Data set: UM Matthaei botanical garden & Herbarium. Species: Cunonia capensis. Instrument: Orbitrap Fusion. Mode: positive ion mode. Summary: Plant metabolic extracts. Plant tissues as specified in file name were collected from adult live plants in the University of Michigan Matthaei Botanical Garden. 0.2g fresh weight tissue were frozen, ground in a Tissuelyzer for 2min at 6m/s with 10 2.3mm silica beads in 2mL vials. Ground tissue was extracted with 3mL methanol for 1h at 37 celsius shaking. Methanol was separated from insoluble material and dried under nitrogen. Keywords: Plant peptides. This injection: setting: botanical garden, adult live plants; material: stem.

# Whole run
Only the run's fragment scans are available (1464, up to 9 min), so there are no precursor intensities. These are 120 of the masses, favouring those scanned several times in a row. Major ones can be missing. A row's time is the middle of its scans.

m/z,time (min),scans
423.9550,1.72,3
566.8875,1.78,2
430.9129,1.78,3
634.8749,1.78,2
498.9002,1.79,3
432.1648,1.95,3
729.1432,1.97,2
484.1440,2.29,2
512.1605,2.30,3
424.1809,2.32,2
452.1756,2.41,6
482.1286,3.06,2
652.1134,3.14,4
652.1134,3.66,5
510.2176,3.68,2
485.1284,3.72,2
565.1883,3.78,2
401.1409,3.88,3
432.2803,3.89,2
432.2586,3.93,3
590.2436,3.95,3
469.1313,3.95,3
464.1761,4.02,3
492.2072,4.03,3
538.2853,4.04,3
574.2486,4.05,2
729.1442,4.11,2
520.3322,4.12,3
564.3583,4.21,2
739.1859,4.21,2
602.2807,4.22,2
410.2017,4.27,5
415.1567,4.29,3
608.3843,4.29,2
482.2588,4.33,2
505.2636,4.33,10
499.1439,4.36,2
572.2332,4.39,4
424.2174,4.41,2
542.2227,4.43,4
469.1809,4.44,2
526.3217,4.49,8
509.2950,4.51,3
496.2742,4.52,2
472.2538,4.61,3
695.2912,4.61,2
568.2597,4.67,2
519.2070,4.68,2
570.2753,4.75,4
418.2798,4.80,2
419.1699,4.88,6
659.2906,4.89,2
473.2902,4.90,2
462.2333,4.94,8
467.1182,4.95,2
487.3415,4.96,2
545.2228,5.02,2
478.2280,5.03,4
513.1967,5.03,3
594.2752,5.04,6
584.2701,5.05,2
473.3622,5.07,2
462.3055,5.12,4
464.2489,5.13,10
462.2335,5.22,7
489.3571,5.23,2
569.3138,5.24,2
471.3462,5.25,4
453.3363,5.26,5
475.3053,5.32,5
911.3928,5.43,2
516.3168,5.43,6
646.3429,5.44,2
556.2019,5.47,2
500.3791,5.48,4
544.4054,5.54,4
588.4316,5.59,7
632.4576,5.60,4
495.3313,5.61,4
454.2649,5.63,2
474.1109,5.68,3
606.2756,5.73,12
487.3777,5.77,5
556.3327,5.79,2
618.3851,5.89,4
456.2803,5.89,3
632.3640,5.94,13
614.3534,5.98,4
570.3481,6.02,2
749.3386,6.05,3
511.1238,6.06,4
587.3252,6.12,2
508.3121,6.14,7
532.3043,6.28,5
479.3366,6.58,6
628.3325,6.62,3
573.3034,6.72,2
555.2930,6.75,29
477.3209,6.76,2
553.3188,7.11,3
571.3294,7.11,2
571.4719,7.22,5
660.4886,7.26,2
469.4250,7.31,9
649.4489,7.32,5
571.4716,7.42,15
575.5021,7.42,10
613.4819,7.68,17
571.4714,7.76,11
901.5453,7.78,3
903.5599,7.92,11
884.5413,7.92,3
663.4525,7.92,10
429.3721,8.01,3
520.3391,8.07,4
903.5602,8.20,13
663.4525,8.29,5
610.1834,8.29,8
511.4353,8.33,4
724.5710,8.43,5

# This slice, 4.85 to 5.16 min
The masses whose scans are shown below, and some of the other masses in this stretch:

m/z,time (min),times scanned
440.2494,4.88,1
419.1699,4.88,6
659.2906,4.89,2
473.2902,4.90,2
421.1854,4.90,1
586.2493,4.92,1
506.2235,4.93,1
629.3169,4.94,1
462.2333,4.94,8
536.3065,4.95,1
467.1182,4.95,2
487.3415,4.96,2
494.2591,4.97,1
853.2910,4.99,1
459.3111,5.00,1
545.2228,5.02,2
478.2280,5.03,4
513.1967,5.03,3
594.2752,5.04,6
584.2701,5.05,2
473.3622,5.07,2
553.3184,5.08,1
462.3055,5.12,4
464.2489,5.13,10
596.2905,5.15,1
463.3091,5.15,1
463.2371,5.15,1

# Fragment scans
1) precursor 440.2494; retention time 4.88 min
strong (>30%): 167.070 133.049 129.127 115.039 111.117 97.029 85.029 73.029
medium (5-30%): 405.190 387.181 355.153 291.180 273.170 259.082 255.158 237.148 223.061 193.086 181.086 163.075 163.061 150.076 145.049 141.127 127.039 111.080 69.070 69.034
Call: [M+NH4]+ of C19H34O10; a weak lead is 1-Octen-3-yl primeveroside, C=CC(CCCCC)OC1OC(COC2OCC(O)C(O)C2O)C(O)C(O)C1O or something close to it.
Annotated peaks: 69.034 C4H5O+; 69.070 C5H9+; 73.029 C3H5O2+; 85.029 C4H5O2+; 97.029 C5H5O2+; 111.080 C7H11O+; 111.117 C8H15+; 115.039 C5H7O3+; 127.039 C6H7O3+; 129.127 C8H17O+; 133.049 C5H9O4+; 141.127 C9H17O+; 145.049 C6H9O4+; 150.076 C5H12NO4+; 163.075 C10H11O2+; 167.070 C9H11O3+; 181.086 C10H13O3+; 193.086 C11H13O3+; 223.061 C11H11O5+; 237.148 C14H21O3+; 273.170 C14H25O5+; 291.180 C14H27O6+

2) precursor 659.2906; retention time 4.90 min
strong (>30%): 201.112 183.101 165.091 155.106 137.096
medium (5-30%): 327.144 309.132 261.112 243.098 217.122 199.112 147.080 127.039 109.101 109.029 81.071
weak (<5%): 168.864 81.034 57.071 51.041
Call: Composition C31H47O15+; not identified further. A better scan would help confirm this.
Annotated peaks: 81.034 C5H5O+; 81.071 C6H9+; 109.029 C6H5O2+; 109.101 C8H13+; 127.039 C6H7O3+; 137.096 C9H13O+; 147.080 C10H11O+; 155.106 C9H15O2+; 165.091 C10H13O2+; 183.101 C10H15O3+; 199.112 C14H15O+; 201.112 C10H17O4+; 217.122 C14H17O2+; 261.112 C15H17O4+; 309.132 C16H21O6+; 327.144 C16H23O7+

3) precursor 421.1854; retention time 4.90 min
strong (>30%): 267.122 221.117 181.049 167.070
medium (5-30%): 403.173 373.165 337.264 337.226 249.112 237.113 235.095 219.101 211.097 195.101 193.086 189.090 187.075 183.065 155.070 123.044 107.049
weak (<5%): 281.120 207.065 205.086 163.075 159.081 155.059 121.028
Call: Ion C22H29O8+, likely [M+H]+ of C22H28O8; structure open.
Annotated peaks: 107.049 C7H7O+; 123.044 C7H7O2+; 155.070 C8H11O3+; 163.075 C10H11O2+; 167.070 C9H11O3+; 181.049 C9H9O4+; 183.065 C9H11O4+; 187.075 C12H11O2+; 193.086 C11H13O3+; 195.101 C11H15O3+; 205.086 C12H13O3+; 207.065 C11H11O4+; 211.097 C11H15O4+; 219.101 C13H15O3+; 221.117 C13H17O3+; 237.113 C13H17O4+; 249.112 C14H17O4+; 267.122 C14H19O5+; 373.165 C21H25O6+
Structure candidates for C22H28O8 [M+H]+, most likely first: 0.14 COc1cc(C2OC(c3cc(OC)c(O)c(OC)c3)C(CO)C2C)cc(OC)c1O (in silico); 0.08 COc1cc(C2OC(c3cc(OC)c(O)c(OC)c3)C(C)(O)C2C)cc(OC)c1O (in silico); 0.78 other

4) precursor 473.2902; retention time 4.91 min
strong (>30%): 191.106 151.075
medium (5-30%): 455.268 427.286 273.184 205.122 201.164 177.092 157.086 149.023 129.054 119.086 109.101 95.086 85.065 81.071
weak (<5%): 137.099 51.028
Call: Tentative composition C28H41O6+.
Annotated peaks: 81.071 C6H9+; 85.065 C5H9O+; 95.086 C7H11+; 109.101 C8H13+; 119.086 C9H11+; 129.054 C6H9O3+; 149.023 C8H5O3+; 151.075 C9H11O2+; 157.086 C8H13O3+; 177.092 C11H13O2+; 191.106 C12H15O2+; 201.164 C15H21+; 205.122 C13H17O2+; 427.286 C27H39O4+

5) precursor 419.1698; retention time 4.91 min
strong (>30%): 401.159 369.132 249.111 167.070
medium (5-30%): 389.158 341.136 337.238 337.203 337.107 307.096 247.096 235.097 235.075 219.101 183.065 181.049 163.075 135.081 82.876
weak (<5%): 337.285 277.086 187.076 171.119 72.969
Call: Composition C22H27O8+; not identified further.
Annotated peaks: 135.081 C9H11O+; 163.075 C10H11O2+; 167.070 C9H11O3+; 181.049 C9H9O4+; 183.065 C9H11O4+; 187.076 C12H11O2+; 219.101 C13H15O3+; 235.097 C13H15O4+; 247.096 C14H15O4+; 249.111 C14H17O4+; 307.096 C19H15O4+; 337.107 C20H17O5+; 401.159 C22H25O7+

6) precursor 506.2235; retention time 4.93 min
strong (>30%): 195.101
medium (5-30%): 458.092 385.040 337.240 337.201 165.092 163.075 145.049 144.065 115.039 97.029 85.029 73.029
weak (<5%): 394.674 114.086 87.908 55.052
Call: Ion C22H36NO12+, likely [M+NH4]+ of C22H32O12; structure open.
Annotated peaks: 73.029 C3H5O2+; 85.029 C4H5O2+; 97.029 C5H5O2+; 115.039 C5H7O3+; 145.049 C6H9O4+; 163.075 C10H11O2+; 165.092 C10H13O2+; 195.101 C11H15O3+; 337.201 C19H29O5+

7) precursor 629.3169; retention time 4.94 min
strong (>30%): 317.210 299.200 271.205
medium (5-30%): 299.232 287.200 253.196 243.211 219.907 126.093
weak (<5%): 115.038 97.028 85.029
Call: Composition C31H49O13+; not identified further. Class: Prenol lipids.
Annotated peaks: 85.029 C4H5O2+; 97.028 C5H5O2+; 115.038 C5H7O3+; 243.211 C18H27+; 253.196 C19H25+; 271.205 C19H27O+; 287.200 C19H27O2+; 299.200 C20H27O2+; 317.210 C20H29O3+

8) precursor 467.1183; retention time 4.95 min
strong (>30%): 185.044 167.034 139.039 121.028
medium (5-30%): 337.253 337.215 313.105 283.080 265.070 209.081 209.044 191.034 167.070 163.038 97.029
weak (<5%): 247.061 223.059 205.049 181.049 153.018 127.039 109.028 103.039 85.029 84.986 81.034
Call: Ion C21H23O12+, likely [M+H]+ of C21H22O12; structure open.
Annotated peaks: 85.029 C4H5O2+; 97.029 C5H5O2+; 103.039 C4H7O3+; 121.028 C7H5O2+; 127.039 C6H7O3+; 139.039 C7H7O3+; 153.018 C7H5O4+; 163.038 C9H7O3+; 167.034 C8H7O4+; 167.070 C9H11O3+; 181.049 C9H9O4+; 185.044 C8H9O5+; 191.034 C10H7O4+; 209.044 C10H9O5+; 209.081 C11H13O4+; 223.059 C11H11O5+; 247.061 C13H11O5+; 283.080 C13H15O7+

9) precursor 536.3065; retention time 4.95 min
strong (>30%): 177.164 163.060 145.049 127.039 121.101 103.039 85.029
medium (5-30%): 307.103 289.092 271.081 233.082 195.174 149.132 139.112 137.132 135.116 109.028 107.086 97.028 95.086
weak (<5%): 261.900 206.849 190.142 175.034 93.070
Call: Ion C25H46NO11+, likely [M+NH4]+ of C25H42O11; structure open.
Annotated peaks: 85.029 C4H5O2+; 93.070 C7H9+; 95.086 C7H11+; 97.028 C5H5O2+; 103.039 C4H7O3+; 107.086 C8H11+; 109.028 C6H5O2+; 121.101 C9H13+; 127.039 C6H7O3+; 135.116 C10H15+; 137.132 C10H17+; 139.112 C9H15O+; 145.049 C6H9O4+; 149.132 C11H17+; 163.060 C6H11O5+; 177.164 C13H21+; 195.174 C13H23O+; 233.082 C13H13O4+; 271.081 C12H15O7+; 289.092 C12H17O8+; 307.103 C12H19O9+

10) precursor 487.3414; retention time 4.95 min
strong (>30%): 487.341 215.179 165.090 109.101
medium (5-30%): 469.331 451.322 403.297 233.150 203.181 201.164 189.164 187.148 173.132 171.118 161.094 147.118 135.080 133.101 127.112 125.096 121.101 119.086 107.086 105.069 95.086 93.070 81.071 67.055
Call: Composition C30H47O5+; not identified further.
Annotated peaks: 67.055 C5H7+; 81.071 C6H9+; 93.070 C7H9+; 95.086 C7H11+; 105.069 C8H9+; 107.086 C8H11+; 109.101 C8H13+; 119.086 C9H11+; 121.101 C9H13+; 125.096 C8H13O+; 127.112 C8H15O+; 133.101 C10H13+; 135.080 C9H11O+; 147.118 C11H15+; 165.090 C10H13O2+; 171.118 C13H15+; 173.132 C13H17+; 187.148 C14H19+; 189.164 C14H21+; 201.164 C15H21+; 215.179 C16H23+; 451.322 C30H43O3+; 469.331 C30H45O4+; 487.341 C30H47O5+ (precursor)

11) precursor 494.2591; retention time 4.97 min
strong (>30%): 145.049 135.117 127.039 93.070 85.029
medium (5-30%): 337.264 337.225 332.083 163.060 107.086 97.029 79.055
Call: Ion C22H40NO11+, likely [M+NH4]+ of C22H36O11; structure open. Class: Prenol lipids.
Annotated peaks: 79.055 C6H7+; 85.029 C4H5O2+; 93.070 C7H9+; 97.029 C5H5O2+; 107.086 C8H11+; 127.039 C6H7O3+; 135.117 C10H15+; 145.049 C6H9O4+; 163.060 C6H11O5+; 337.225 C19H31NO4+•

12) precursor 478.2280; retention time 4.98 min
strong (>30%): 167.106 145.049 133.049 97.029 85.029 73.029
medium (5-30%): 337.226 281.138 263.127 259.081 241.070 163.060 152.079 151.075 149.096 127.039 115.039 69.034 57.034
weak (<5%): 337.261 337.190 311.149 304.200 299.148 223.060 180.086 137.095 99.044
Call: Ion C21H36NO11+, likely [M+NH4]+ of C21H32O11; structure open.
Annotated peaks: 57.034 C3H5O+; 69.034 C4H5O+; 73.029 C3H5O2+; 85.029 C4H5O2+; 97.029 C5H5O2+; 115.039 C5H7O3+; 127.039 C6H7O3+; 133.049 C5H9O4+; 145.049 C6H9O4+; 149.096 C10H13O+; 151.075 C9H11O2+; 163.060 C6H11O5+; 167.106 C10H15O2+; 241.070 C11H13O6+; 259.081 C11H15O7+; 281.138 C15H21O5+
Structure candidates for C21H32O11 [M+NH4]+, most likely first: 0.05 C=C(C)C1CC=C(C(=O)OC2OC(COC3OCC(O)C(O)C3O)C(O)C(O)C2O)CC1; 0.05 CC1(C)C2CC=C(C(=O)OC3OC(COC4OCC(O)C(O)C4O)C(O)C(O)C3O)C1C2; 0.90 other

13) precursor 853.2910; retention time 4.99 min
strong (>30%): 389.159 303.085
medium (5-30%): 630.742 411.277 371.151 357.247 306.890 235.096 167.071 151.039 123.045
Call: Tentative composition C41H50NaO18+. Another ion of the same compound would help confirm this.
Annotated peaks: 123.045 C7H7O2+; 151.039 C8H7O3+; 167.071 C9H11O3+; 235.096 C13H15O4+; 389.159 C21H25O7+

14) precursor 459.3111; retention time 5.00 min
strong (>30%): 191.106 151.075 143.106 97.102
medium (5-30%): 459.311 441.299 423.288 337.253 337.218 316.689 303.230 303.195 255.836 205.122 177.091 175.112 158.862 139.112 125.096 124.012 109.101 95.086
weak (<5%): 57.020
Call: Tentative composition C28H43O5+. A better scan would help confirm this.
Annotated peaks: 95.086 C7H11+; 97.102 C7H13+; 109.101 C8H13+; 125.096 C8H13O+; 139.112 C9H15O+; 143.106 C8H15O2+; 151.075 C9H11O2+; 175.112 C12H15O+; 177.091 C11H13O2+; 191.106 C12H15O2+; 205.122 C13H17O2+; 303.195 C19H27O3+; 337.253 C24H33O+; 423.288 C28H39O3+; 459.311 C28H43O5+ (precursor)

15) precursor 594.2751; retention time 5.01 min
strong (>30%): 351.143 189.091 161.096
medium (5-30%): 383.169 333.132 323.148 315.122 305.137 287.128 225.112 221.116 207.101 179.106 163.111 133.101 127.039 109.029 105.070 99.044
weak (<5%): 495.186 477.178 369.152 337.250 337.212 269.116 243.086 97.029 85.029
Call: Ion C26H44NO14+, likely [M+NH4]+ of C26H40O14; structure open.
Annotated peaks: 85.029 C4H5O2+; 97.029 C5H5O2+; 99.044 C5H7O2+; 105.070 C8H9+; 109.029 C6H5O2+; 127.039 C6H7O3+; 133.101 C10H13+; 161.096 C11H13O+; 163.111 C11H15O+; 179.106 C11H15O2+; 189.091 C12H13O2+; 207.101 C12H15O3+; 221.116 C13H17O3+; 225.112 C12H17O4+; 243.086 C11H15O6+; 287.128 C17H19O4+; 315.122 C18H19O5+; 323.148 C17H23O6+; 495.186 C24H31O11+

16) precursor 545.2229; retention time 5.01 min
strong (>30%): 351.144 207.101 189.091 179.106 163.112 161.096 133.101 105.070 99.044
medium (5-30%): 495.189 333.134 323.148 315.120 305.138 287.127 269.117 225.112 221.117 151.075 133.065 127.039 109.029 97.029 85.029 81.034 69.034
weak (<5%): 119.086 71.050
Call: Ion C25H37O13+, likely [M+H]+ of C25H36O13; structure open. A better scan would help confirm this.
Annotated peaks: 69.034 C4H5O+; 71.050 C4H7O+; 81.034 C5H5O+; 85.029 C4H5O2+; 97.029 C5H5O2+; 99.044 C5H7O2+; 105.070 C8H9+; 109.029 C6H5O2+; 119.086 C9H11+; 127.039 C6H7O3+; 133.065 C9H9O+; 133.101 C10H13+; 151.075 C9H11O2+; 161.096 C11H13O+; 163.112 C11H15O+; 179.106 C11H15O2+; 189.091 C12H13O2+; 207.101 C12H15O3+; 221.117 C13H17O3+; 225.112 C12H17O4+; 269.117 C17H17O3+; 287.127 C17H19O4+; 305.138 C17H21O5+; 323.148 C17H23O6+; 351.144 C18H23O7+
Structure candidates for C25H36O13 [M+H]+, most likely first: 0.15 COc1cc(C(=O)OC2OC(COC3OC(C)C(O)C(O)C3O)C(O)C(O)C2O)cc(CC=C(C)C)c1O (in silico); 0.85 other

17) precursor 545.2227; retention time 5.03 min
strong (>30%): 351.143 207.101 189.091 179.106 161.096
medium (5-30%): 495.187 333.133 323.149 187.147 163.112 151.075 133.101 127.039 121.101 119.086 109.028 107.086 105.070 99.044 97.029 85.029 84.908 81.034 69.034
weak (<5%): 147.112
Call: Ion C25H37O13+, likely [M+H]+ of C25H36O13; structure open. A better scan would help confirm this.
Annotated peaks: 69.034 C4H5O+; 81.034 C5H5O+; 85.029 C4H5O2+; 97.029 C5H5O2+; 99.044 C5H7O2+; 105.070 C8H9+; 107.086 C8H11+; 109.028 C6H5O2+; 119.086 C9H11+; 121.101 C9H13+; 127.039 C6H7O3+; 133.101 C10H13+; 151.075 C9H11O2+; 161.096 C11H13O+; 163.112 C11H15O+; 179.106 C11H15O2+; 189.091 C12H13O2+; 207.101 C12H15O3+; 323.149 C17H23O6+; 333.133 C18H21O6+; 351.143 C18H23O7+; 495.187 C24H31O11+
Structure candidates for C25H36O13 [M+H]+, most likely first: 0.15 COc1cc(C(=O)OC2OC(COC3OC(C)C(O)C(O)C3O)C(O)C(O)C2O)cc(CC=C(C)C)c1O (in silico); 0.85 other

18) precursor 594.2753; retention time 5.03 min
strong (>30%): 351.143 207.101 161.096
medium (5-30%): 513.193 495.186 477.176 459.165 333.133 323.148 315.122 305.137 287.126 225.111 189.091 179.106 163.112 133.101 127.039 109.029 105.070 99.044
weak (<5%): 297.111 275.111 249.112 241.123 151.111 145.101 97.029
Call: Ion C26H44NO14+, likely [M+NH4]+ of C26H40O14; structure open.
Annotated peaks: 99.044 C5H7O2+; 105.070 C8H9+; 109.029 C6H5O2+; 127.039 C6H7O3+; 133.101 C10H13+; 161.096 C11H13O+; 163.112 C11H15O+; 179.106 C11H15O2+; 189.091 C12H13O2+; 207.101 C12H15O3+; 249.112 C14H17O4+; 323.148 C17H23O6+; 477.176 C24H29O10+; 495.186 C24H31O11+

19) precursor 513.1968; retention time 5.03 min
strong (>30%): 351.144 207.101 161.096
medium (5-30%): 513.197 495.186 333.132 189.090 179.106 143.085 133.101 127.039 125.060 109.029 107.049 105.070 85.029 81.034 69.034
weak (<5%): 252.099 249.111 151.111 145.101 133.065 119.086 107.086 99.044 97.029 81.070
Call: Tentative composition C24H33O12+.
Annotated peaks: 69.034 C4H5O+; 81.034 C5H5O+; 81.070 C6H9+; 85.029 C4H5O2+; 99.044 C5H7O2+; 105.070 C8H9+; 107.049 C7H7O+; 107.086 C8H11+; 109.029 C6H5O2+; 125.060 C7H9O2+; 127.039 C6H7O3+; 133.065 C9H9O+; 133.101 C10H13+; 143.085 C11H11+; 151.111 C10H15O+; 161.096 C11H13O+; 179.106 C11H15O2+; 189.090 C12H13O2+; 207.101 C12H15O3+; 333.132 C18H21O6+; 351.144 C18H23O7+; 495.186 C24H31O11+; 513.197 C24H33O12+ (precursor)

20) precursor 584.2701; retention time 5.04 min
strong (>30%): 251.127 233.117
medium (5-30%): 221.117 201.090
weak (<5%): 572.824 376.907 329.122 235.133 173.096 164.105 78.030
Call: Ion C28H42NO12+, likely [M+NH4]+ of C28H38O12; structure open.
Annotated peaks: 201.090 C13H13O2+; 221.117 C13H17O3+; 233.117 C14H17O3+; 251.127 C14H19O4+

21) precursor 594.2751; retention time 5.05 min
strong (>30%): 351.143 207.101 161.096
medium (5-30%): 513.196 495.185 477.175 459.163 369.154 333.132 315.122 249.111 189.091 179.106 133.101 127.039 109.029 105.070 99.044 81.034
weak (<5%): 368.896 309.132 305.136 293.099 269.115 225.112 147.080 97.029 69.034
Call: Ion C26H44NO14+, likely [M+NH4]+ of C26H40O14; structure open.
Annotated peaks: 81.034 C5H5O+; 97.029 C5H5O2+; 99.044 C5H7O2+; 105.070 C8H9+; 109.029 C6H5O2+; 127.039 C6H7O3+; 133.101 C10H13+; 161.096 C11H13O+; 179.106 C11H15O2+; 189.091 C12H13O2+; 207.101 C12H15O3+; 225.112 C12H17O4+; 249.111 C14H17O4+; 315.122 C18H19O5+; 369.154 C18H25O8+; 477.175 C24H29O10+; 495.185 C24H31O11+; 513.196 C24H33O12+

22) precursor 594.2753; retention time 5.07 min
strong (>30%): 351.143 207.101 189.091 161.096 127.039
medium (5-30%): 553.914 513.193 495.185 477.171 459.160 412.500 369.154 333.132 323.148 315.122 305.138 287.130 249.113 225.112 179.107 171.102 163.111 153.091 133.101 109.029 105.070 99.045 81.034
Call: Ion C26H44NO14+, likely [M+NH4]+ of C26H40O14; structure open.
Annotated peaks: 81.034 C5H5O+; 99.045 C5H7O2+; 105.070 C8H9+; 109.029 C6H5O2+; 127.039 C6H7O3+; 133.101 C10H13+; 153.091 C9H13O2+; 161.096 C11H13O+; 163.111 C11H15O+; 171.102 C9H15O3+; 179.107 C11H15O2+; 189.091 C12H13O2+; 207.101 C12H15O3+; 225.112 C12H17O4+; 249.113 C14H17O4+; 305.138 C17H21O5+; 315.122 C18H19O5+; 323.148 C17H23O6+; 369.154 C18H25O8+; 495.185 C24H31O11+

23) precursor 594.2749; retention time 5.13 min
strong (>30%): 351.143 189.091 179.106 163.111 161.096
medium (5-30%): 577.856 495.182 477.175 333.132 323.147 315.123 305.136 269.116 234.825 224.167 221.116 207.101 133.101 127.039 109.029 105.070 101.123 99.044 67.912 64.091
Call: Ion C26H44NO14+, likely [M+NH4]+ of C26H40O14; structure open.
Annotated peaks: 99.044 C5H7O2+; 105.070 C8H9+; 109.029 C6H5O2+; 127.039 C6H7O3+; 133.101 C10H13+; 161.096 C11H13O+; 163.111 C11H15O+; 179.106 C11H15O2+; 189.091 C12H13O2+; 207.101 C12H15O3+; 269.116 C17H17O3+; 315.123 C18H19O5+; 477.175 C24H29O10+

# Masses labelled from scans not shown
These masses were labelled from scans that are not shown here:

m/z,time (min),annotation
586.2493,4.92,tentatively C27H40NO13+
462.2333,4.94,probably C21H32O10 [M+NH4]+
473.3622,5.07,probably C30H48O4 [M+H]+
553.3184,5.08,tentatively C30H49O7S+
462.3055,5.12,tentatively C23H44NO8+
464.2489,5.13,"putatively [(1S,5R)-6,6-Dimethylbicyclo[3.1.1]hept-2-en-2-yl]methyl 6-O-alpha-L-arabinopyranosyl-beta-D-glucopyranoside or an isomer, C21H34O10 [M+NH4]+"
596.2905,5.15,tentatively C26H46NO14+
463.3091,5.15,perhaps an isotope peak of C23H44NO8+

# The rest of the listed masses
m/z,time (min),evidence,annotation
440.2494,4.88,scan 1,"tentatively 1-Octen-3-yl primeveroside or an isomer, C19H34O10 [M+NH4]+"
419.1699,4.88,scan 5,C22H27O8+
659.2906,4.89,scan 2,probably C31H47O15+
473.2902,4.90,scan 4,tentatively C28H41O6+
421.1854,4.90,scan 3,probably C22H28O8 [M+H]+
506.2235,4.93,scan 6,probably C22H32O12 [M+NH4]+
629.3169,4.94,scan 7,C31H49O13+
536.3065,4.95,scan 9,probably C25H42O11 [M+NH4]+
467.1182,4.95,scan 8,probably C21H22O12 [M+H]+
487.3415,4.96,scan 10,C30H47O5+
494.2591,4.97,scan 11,probably C22H36O11 [M+NH4]+
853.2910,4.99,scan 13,tentatively C41H50NaO18+
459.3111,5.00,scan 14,tentatively C28H43O5+
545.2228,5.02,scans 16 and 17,probably C25H36O13 [M+H]+
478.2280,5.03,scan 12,probably C21H32O11 [M+NH4]+
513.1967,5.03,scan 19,tentatively C24H33O12+
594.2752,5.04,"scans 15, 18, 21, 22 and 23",probably C26H40O14 [M+NH4]+
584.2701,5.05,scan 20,probably C28H38O12 [M+NH4]+
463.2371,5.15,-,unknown